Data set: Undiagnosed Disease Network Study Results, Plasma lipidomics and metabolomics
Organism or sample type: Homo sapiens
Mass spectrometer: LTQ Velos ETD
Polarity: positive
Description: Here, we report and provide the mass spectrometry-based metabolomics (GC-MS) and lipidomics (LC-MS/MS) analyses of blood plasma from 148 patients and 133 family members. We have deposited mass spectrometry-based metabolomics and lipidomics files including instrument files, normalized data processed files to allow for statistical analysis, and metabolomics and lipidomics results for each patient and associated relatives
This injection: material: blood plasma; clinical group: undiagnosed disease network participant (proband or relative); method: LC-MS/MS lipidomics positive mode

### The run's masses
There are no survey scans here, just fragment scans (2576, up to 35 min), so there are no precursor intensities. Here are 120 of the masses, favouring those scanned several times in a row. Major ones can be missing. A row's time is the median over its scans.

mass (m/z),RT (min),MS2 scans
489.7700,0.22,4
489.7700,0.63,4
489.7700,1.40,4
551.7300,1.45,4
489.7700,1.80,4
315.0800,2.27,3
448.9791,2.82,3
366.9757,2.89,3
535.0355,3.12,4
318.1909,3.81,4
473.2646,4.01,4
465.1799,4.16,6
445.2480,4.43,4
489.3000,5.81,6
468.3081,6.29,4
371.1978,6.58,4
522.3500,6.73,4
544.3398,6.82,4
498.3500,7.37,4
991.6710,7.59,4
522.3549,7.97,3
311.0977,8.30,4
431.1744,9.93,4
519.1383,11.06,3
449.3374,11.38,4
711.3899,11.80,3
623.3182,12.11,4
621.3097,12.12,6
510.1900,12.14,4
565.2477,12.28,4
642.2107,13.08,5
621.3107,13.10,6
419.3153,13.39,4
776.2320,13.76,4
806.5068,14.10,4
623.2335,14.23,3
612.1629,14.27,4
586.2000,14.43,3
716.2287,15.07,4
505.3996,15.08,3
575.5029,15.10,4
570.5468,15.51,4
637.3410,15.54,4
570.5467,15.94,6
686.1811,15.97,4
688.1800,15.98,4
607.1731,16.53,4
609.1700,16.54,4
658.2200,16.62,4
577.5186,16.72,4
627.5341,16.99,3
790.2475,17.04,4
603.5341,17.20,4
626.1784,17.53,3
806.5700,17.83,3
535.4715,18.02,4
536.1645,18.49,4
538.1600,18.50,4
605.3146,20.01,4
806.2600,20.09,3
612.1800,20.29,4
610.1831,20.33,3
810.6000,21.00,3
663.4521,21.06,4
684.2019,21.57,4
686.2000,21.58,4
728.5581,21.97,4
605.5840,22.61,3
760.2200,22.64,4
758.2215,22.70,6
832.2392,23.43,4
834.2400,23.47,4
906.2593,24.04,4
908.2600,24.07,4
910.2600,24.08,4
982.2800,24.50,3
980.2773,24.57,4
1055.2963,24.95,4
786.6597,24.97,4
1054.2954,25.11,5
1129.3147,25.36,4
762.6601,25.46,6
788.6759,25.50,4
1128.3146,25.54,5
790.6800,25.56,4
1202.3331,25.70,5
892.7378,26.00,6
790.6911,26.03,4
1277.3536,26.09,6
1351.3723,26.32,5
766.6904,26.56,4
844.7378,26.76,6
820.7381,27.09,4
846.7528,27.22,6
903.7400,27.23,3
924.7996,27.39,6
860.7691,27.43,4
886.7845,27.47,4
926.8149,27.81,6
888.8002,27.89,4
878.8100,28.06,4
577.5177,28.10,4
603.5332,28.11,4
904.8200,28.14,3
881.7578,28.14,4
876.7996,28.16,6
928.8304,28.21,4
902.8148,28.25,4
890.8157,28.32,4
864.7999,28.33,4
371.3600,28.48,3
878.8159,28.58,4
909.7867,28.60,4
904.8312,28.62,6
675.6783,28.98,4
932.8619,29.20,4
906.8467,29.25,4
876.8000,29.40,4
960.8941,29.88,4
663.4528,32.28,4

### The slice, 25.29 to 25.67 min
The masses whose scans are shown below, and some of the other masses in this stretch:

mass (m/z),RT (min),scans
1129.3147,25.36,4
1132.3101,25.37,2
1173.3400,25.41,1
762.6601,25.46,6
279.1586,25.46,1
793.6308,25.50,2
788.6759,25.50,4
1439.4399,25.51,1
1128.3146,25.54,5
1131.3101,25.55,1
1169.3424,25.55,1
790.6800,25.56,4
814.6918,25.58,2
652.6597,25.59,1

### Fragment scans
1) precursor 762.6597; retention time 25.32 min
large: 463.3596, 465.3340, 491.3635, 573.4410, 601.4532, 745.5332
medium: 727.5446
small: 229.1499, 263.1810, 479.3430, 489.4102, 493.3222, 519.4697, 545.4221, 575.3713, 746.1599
The ion is C47H88NO6+. A better scan would help confirm this. Some main peaks are unassigned, so the spectrum may be mixed.

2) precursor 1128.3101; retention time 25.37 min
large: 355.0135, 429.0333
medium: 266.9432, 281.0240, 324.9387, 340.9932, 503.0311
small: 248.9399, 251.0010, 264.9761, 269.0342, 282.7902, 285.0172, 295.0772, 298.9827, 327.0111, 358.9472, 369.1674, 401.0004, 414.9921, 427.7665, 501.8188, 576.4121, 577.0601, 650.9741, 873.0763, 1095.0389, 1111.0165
Reads as siloxane background ion. A better scan would help confirm this. Confidence 0.92.

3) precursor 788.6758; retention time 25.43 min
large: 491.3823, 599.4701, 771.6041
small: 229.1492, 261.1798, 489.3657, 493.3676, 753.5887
Best ion formula, uncertain: C49H90NO6+. Some main peaks are unassigned, so the spectrum may be mixed.

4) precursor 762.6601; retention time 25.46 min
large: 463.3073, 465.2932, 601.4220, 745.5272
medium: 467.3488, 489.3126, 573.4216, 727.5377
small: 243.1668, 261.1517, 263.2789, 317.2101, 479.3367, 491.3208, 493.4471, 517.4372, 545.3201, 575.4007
The ion is C47H88NO6+. A better scan would help confirm this. Some main peaks are unassigned, so the spectrum may be mixed.

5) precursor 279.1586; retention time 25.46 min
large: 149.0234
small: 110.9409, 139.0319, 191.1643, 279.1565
Likely formula C16H22O4 ([M+H]+, ion C16H23O4+). Confidence 0.81. Class: Benzene and substituted derivatives.
Structure candidates for C16H22O4 [M+H]+, most likely first: Dibutyl phthalate, CCCCOC(=O)c1ccccc1C(=O)OCCCC, p=0.27; Octyl hydrogen phthalate, CCCCCCCCOC(=O)c1ccccc1C(=O)O, p=0.07; Diisobutyl phthalate, CC(C)COC(=O)c1ccccc1C(=O)OCC(C)C, p=0.06; none of these, p=0.60
Assigned peaks: 149.0234 C8H5O3+; 279.1565 C16H23O4+ precursor

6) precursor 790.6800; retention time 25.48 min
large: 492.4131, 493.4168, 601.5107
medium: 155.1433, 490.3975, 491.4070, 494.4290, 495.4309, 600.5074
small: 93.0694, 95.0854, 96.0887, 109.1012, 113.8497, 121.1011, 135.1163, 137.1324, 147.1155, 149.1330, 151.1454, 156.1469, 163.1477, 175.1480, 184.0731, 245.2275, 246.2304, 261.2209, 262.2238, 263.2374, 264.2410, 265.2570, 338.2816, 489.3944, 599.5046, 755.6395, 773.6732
Fragments with one fitting formula: 155.1433 C10H19O+, 95.0854 C7H11+.

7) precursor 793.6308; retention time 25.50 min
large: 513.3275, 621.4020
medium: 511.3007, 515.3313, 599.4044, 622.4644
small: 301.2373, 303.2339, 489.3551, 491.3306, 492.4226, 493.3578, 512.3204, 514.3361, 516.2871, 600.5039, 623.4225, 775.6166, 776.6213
The ion is C49H86NaO6+. A better scan would help confirm this.

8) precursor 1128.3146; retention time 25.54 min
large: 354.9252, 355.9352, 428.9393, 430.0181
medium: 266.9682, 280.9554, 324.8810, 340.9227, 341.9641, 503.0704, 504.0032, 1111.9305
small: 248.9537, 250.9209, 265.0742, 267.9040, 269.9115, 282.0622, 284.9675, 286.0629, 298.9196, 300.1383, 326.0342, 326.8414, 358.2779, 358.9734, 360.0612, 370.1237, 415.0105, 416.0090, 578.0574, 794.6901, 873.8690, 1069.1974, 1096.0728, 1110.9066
Reads as siloxane background ion. A better scan would help confirm this. Confidence 0.93.

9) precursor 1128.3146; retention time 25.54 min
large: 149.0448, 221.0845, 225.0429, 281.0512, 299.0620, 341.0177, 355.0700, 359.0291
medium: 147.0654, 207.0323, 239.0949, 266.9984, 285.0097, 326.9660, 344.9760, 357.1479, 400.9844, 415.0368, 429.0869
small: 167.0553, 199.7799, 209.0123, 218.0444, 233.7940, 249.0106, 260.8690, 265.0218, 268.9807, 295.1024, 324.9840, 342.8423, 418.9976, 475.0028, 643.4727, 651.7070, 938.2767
Fragments with one fitting formula: 149.0448 C5H9O5+, 147.0654 C6H11O4+.

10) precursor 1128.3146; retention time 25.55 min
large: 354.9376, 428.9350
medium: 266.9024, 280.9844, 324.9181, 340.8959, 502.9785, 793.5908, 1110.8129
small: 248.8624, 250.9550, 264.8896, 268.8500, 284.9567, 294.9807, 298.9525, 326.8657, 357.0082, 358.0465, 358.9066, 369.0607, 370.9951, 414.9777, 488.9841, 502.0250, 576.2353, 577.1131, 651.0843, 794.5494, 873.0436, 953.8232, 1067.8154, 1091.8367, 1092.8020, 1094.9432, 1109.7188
Reads as siloxane background ion. A better scan would help confirm this. Confidence 0.93.

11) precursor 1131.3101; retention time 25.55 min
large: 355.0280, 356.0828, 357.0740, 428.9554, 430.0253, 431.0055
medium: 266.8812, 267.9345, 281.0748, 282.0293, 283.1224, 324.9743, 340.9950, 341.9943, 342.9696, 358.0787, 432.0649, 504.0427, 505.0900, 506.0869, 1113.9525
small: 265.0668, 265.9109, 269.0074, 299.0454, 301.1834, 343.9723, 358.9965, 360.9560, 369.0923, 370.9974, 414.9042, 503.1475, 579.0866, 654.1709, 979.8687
Reads as siloxane background ion. A better scan would help confirm this. Confidence 0.93.

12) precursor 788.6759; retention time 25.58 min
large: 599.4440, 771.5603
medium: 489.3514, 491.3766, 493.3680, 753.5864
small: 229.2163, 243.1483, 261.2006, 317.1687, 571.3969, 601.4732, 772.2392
Best ion formula, uncertain: C49H90NO6+. Some main peaks are unassigned, so the spectrum may be mixed.

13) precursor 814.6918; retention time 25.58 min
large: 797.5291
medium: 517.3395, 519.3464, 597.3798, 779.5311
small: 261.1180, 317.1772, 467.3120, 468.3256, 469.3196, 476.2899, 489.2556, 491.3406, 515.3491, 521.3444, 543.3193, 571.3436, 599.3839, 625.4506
The ion is C51H92NO6+. A better scan would help confirm this. Some main peaks are unassigned, so the spectrum may be mixed.

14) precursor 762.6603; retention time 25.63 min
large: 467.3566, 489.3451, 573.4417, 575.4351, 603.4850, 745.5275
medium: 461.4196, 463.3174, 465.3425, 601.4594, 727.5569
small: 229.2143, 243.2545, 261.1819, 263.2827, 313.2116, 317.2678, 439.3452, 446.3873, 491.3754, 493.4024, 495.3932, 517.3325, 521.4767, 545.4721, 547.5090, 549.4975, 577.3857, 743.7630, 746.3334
The ion is C47H88NO6+. A better scan would help confirm this. Some main peaks are unassigned, so the spectrum may be mixed.

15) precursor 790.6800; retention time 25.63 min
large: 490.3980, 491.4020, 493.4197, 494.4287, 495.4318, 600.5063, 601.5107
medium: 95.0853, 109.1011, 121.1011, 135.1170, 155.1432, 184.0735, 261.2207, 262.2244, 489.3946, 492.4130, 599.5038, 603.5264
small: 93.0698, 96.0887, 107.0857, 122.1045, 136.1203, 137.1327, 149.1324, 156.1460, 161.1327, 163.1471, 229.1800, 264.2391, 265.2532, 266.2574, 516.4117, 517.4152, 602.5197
Fragments with one fitting formula: 161.1327 C12H17+, 155.1432 C10H19O+, 149.1324 C11H17+, 137.1327 C10H17+, 135.1170 C10H15+, 121.1011 C9H13+, 109.1011 C8H13+, 107.0857 C8H11+, 95.0853 C7H11+.

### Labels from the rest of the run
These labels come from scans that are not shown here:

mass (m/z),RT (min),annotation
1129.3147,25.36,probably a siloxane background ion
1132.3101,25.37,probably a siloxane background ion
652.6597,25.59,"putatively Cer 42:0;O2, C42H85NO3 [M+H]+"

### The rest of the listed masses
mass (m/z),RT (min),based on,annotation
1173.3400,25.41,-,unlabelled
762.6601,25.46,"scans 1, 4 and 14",probably C47H88NO6+ (the spectrum may be mixed)
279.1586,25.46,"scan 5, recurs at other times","probably C16H22O4 [M+H]+ (perhaps background, or a peak's tail)"
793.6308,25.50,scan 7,probably C49H86NaO6+
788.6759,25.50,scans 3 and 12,tentatively C49H90NO6+ (the spectrum may be mixed)
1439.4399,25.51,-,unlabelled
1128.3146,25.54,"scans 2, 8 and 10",probably a siloxane background ion
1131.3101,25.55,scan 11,probably a siloxane background ion
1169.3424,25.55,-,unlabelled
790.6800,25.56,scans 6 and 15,unlabelled
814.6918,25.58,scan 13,probably C51H92NO6+ (the spectrum may be mixed)